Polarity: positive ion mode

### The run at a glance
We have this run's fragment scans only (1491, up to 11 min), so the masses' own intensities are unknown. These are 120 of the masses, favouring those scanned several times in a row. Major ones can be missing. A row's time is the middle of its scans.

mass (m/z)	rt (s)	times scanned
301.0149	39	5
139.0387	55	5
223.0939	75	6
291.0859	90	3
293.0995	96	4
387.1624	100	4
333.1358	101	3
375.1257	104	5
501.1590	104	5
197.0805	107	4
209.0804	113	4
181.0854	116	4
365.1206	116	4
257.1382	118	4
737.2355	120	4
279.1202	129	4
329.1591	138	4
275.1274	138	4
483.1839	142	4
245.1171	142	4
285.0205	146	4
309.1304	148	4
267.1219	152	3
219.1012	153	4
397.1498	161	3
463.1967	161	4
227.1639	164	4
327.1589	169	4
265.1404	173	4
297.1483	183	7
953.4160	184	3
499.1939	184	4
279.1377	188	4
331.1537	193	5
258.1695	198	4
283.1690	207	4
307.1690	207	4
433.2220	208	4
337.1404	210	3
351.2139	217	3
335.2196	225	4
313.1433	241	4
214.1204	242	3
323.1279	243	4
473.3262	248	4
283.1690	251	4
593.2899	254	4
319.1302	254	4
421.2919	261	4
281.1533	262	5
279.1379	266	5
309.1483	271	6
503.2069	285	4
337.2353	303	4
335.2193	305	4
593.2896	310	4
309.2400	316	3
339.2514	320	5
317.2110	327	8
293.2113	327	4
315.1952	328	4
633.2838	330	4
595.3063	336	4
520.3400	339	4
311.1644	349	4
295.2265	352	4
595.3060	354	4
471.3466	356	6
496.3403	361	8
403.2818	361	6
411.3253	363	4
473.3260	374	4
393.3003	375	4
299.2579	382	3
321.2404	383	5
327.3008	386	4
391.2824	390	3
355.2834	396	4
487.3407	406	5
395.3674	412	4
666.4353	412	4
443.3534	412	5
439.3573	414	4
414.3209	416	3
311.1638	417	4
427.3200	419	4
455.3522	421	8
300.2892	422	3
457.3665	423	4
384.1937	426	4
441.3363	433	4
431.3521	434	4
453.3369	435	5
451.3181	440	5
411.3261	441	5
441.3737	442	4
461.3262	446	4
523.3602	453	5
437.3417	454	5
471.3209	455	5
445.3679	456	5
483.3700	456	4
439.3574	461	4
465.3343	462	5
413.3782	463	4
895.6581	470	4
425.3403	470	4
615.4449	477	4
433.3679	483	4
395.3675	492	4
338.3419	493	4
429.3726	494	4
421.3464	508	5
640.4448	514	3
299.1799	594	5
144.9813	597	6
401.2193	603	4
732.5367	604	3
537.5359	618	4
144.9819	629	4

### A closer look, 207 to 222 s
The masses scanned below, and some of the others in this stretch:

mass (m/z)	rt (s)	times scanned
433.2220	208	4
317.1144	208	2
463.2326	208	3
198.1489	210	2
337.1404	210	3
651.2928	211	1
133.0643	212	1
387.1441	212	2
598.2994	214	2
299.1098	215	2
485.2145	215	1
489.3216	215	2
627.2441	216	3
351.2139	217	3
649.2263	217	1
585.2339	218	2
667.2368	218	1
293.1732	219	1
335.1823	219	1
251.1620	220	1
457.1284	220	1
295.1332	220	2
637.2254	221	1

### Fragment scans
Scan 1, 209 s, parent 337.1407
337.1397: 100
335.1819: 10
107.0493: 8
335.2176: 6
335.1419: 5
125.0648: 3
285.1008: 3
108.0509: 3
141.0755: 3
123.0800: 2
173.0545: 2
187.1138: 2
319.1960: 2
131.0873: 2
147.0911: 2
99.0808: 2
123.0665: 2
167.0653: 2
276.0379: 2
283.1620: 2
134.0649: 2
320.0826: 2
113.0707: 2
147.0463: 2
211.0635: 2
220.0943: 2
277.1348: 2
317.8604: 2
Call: The ion is C19H22NaO4+. Another ion of the same compound would help confirm this.

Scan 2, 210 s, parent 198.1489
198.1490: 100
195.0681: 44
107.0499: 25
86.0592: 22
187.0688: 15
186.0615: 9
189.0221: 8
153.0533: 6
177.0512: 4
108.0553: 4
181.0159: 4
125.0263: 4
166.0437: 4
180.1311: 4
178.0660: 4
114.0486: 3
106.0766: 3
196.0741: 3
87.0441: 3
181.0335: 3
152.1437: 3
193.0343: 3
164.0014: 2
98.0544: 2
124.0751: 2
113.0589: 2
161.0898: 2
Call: Ion formula probably C11H20NO2+.

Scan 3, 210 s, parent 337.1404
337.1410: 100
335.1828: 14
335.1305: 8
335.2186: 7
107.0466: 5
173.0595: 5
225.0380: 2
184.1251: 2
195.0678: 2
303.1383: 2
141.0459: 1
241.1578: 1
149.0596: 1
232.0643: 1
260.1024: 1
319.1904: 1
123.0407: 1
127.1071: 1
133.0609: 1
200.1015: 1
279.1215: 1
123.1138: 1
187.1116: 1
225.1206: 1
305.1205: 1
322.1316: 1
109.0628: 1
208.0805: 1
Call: Ion formula probably C19H22NaO4+. Another ion of the same compound would help confirm this.

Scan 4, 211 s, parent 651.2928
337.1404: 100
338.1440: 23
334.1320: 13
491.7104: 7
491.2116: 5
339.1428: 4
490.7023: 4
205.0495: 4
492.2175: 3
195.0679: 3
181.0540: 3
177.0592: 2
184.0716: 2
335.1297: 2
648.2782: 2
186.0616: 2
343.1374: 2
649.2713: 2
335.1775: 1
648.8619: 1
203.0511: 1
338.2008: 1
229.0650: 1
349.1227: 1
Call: [2M+Na]+ of C19H22O4; best candidate, uncertain: Platyphyllonol, O=C(CCc1ccc(O)cc1)CC(O)CCc1ccc(O)cc1. Another ion of the same compound would help confirm this. (p = 0.54).
Peaks:
  m/z 334.1320 C23H19NaO+•
  m/z 337.1404 C19H22NaO4+

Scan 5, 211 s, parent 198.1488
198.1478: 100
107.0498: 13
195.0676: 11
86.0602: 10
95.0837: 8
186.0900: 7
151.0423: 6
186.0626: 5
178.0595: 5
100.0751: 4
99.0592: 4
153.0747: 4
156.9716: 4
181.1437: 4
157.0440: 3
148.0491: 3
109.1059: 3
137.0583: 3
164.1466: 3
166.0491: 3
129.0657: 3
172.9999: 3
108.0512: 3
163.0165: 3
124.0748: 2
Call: The ion is C11H20NO2+.

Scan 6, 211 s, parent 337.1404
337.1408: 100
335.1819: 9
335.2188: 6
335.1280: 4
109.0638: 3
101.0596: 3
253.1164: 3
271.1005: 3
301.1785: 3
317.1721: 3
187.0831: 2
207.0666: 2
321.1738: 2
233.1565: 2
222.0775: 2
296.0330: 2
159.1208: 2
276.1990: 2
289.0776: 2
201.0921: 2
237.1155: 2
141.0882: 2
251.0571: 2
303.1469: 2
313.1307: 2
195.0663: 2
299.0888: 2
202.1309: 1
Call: Appears at about the same time as scan 4, and together they fit one molecule, C19H22O4, as [2M+Na]+ there and [M+Na]+ here. The ion is then C19H22NaO4+.

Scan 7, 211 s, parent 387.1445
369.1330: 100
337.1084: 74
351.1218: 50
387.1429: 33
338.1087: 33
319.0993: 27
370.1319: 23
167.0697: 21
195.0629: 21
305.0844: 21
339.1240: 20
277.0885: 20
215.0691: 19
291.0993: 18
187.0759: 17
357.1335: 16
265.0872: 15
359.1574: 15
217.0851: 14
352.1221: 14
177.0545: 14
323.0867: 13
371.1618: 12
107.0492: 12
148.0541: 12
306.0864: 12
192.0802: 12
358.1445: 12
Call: Ion formula probably C21H23O7+. A better scan would help confirm this.

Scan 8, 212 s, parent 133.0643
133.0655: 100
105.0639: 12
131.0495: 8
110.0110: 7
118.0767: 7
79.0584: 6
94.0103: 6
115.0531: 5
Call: The ion is C9H9O+. May be an in-source fragment.

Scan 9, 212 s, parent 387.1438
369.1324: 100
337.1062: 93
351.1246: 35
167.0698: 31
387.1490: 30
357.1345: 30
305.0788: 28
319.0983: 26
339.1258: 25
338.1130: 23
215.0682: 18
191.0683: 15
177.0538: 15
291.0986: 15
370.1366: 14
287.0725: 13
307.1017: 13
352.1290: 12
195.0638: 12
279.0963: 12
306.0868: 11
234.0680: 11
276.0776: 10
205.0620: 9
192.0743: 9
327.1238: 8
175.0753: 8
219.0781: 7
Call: Ion formula probably C21H23O7+. A better scan would help confirm this. (p = 0.81).
Peaks:
  m/z 167.0698 C9H11O3+
  m/z 175.0753 C11H11O2+
  m/z 177.0538 C10H9O3+
  m/z 234.0680 C16H10O2+•
  m/z 306.0868 C19H14O4+•
  m/z 337.1062 C20H17O5+
  m/z 338.1130 C20H18O5+•
  m/z 369.1324 C21H21O6+ (loss of H2O)

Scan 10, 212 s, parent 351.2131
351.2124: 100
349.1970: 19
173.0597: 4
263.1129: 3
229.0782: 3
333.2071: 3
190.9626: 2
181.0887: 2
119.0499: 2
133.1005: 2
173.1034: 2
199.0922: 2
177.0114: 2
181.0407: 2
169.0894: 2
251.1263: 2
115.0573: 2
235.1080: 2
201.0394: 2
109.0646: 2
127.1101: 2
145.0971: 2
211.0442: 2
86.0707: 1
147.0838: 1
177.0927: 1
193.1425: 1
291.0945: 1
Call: Ion formula probably C18H32NaO5+. A better scan would help confirm this.

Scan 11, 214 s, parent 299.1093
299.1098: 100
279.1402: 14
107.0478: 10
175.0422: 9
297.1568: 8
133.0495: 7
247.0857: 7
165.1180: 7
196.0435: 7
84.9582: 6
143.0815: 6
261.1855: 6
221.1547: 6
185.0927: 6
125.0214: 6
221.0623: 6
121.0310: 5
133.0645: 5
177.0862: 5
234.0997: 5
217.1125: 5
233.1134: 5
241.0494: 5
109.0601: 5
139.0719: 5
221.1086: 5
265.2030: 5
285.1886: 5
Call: Ion formula probably C12H20NaO7+. A better scan would help confirm this.

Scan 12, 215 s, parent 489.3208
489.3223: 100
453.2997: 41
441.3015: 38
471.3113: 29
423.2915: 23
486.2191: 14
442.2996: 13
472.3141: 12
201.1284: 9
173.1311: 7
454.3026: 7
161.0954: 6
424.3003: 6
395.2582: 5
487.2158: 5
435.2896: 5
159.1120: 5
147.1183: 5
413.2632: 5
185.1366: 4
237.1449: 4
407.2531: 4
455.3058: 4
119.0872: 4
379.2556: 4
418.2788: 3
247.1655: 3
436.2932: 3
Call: The ion is C29H45O6+.

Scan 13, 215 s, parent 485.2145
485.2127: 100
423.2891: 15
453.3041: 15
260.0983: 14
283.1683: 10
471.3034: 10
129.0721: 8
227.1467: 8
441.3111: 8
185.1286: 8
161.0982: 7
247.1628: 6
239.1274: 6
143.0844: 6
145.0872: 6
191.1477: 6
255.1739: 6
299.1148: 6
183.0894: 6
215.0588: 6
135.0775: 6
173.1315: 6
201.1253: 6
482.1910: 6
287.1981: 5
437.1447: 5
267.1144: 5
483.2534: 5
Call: Ion formula probably C25H34NaO8+. A better scan would help confirm this.

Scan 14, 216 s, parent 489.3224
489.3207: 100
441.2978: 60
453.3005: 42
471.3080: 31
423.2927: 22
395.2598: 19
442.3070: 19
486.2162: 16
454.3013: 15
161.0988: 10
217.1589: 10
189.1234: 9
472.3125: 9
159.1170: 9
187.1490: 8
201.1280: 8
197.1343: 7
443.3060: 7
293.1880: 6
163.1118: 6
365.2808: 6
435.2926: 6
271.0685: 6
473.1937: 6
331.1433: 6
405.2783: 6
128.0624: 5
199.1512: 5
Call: Ion formula probably C29H45O6+. (p = 0.57).
Peaks:
  m/z 159.1170 C12H15+
  m/z 163.1118 C11H15O+
  m/z 201.1280 C14H17O+
  m/z 217.1589 C15H21O+
  m/z 405.2783 C28H37O2+
  m/z 441.2978 C28H41O4+ (loss of CH4O2)
  m/z 442.3070 C28H42O4+•
  m/z 453.3005 C29H41O4+ (loss of 2 H2O)
  m/z 471.3080 C29H43O5+ (loss of H2O)
  m/z 489.3207 precursor

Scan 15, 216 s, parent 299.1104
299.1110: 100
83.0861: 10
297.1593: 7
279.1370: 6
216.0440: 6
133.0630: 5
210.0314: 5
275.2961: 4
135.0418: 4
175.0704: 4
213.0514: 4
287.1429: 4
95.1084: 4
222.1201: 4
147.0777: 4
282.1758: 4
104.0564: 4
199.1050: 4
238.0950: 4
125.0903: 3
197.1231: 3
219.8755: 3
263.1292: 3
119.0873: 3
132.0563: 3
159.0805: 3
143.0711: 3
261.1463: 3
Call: Ion formula probably C12H20NaO7+. A better scan would help confirm this.

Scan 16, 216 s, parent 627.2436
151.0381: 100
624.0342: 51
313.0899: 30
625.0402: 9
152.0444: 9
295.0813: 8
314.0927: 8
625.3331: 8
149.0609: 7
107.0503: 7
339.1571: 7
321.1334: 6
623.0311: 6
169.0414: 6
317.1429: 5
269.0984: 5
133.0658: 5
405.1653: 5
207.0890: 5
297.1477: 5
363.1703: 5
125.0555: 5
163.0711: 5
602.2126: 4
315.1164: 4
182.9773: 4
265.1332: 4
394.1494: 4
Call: Ion formula probably C33H39O12+. (p = 0.83).
Peaks:
  m/z 151.0381 C8H7O3+
  m/z 295.0813 C14H15O7+
  m/z 297.1477 C19H21O3+
  m/z 313.0899 C14H17O8+
  m/z 315.1164 C25H15+
  m/z 317.1429 C11H25O10+
  m/z 321.1334 C17H21O6+
  m/z 339.1571 C21H23O4+

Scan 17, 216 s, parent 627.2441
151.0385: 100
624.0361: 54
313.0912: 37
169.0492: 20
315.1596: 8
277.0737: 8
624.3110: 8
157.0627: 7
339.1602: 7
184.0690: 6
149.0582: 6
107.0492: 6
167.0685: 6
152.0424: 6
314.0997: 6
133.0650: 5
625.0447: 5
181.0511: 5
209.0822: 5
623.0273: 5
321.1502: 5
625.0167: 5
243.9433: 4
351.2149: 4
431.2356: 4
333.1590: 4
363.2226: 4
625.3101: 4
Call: C33H39O12+; most likely C33H38O12 as [M+H]+. No structure assigned. (p = 0.93).
Candidates for C33H38O12 [M+H]+, with the chance of each:
  COc1cc(C(=O)OCC2OC(OC(CCc3ccc(O)cc3)CC(=O)CCc3ccc(O)cc3)C(O)C(O)C2O)ccc1O (in silico), p=0.15
  something else, p=0.85
Peaks:
  m/z 107.0492 C7H7O+
  m/z 133.0650 C9H9O+
  m/z 151.0385 C8H7O3+
  m/z 169.0492 C8H9O4+
  m/z 313.0912 C14H17O8+
  m/z 315.1596 C19H23O4+
  m/z 351.2149 C20H31O5+

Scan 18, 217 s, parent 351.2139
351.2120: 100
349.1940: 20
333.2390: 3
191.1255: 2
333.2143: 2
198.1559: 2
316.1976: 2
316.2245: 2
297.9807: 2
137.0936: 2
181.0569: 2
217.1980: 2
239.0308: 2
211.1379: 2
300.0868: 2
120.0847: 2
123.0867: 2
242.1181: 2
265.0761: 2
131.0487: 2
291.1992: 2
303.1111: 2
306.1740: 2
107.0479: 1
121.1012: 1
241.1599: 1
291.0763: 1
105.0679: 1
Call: Ion formula probably C18H32NaO5+. A better scan would help confirm this.

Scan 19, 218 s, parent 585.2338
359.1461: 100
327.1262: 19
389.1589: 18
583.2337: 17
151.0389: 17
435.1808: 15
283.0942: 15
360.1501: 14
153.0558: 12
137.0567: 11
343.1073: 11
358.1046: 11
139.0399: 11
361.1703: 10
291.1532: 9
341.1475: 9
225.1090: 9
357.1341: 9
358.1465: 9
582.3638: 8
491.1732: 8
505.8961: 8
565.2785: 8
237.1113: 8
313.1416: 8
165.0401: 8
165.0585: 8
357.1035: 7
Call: Ion formula probably C31H37O11+. A better scan would help confirm this.

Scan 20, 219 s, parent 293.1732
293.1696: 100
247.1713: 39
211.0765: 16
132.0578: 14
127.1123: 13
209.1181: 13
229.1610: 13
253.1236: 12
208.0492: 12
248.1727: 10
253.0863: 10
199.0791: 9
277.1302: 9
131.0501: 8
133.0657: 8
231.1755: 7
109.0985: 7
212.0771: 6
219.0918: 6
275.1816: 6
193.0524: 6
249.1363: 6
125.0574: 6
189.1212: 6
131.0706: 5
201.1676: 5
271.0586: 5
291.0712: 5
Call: By mass alone: 131.0706 C6H11O3+.

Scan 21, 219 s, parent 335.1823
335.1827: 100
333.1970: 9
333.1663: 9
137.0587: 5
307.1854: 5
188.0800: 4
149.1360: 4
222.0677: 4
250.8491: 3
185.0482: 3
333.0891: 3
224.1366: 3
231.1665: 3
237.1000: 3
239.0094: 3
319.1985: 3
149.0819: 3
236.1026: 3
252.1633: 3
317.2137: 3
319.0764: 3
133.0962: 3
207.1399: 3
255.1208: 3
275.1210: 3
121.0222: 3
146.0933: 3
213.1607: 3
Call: Ion formula probably C17H28NaO5+. A better scan would help confirm this.

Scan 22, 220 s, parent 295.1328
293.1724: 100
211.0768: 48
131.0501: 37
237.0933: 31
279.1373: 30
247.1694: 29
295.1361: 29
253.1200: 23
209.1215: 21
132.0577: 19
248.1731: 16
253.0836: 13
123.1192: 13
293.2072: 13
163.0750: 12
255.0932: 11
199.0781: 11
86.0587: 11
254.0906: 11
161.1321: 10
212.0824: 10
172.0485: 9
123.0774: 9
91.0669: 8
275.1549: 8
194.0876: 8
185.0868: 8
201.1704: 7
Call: Ion formula probably C19H19O3+. A better scan would help confirm this.

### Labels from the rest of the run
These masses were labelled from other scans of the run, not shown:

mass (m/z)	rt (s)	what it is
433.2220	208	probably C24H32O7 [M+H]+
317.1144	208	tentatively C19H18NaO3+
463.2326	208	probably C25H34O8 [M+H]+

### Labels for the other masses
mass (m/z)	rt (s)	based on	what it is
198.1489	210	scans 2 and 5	tentatively C11H20NO2+
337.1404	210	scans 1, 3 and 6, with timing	probably [M+Na]+ of the molecule that gives 651.2928 (tentatively Platyphyllonol)
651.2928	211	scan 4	tentatively Platyphyllonol, C19H22O4 [2M+Na]+
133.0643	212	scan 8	probably C9H9O+
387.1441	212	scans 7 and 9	tentatively C21H23O7+
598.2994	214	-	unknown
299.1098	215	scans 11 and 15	tentatively C12H20NaO7+
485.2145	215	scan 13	tentatively C25H34NaO8+
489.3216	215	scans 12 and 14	probably C29H45O6+
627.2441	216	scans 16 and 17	probably C33H38O12 [M+H]+
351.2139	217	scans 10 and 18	tentatively C18H32NaO5+
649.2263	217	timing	probably [M+Na]+ of the molecule that gives 627.2441 (C33H38O12)
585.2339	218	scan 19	tentatively C31H37O11+
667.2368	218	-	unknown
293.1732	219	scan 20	unknown
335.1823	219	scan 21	tentatively C17H28NaO5+
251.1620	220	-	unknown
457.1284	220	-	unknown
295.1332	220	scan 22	tentatively C19H19O3+
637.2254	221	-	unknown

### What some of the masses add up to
- At 211 s, 2 masses probably come from one molecule, tentatively Platyphyllonol (C19H22O4): 651.2928 [2M+Na]+ and 337.1404 [M+Na]+.
- At 216 s, 2 masses probably come from one molecule, C33H38O12: 627.2441 [M+H]+ and 649.2263 [M+Na]+.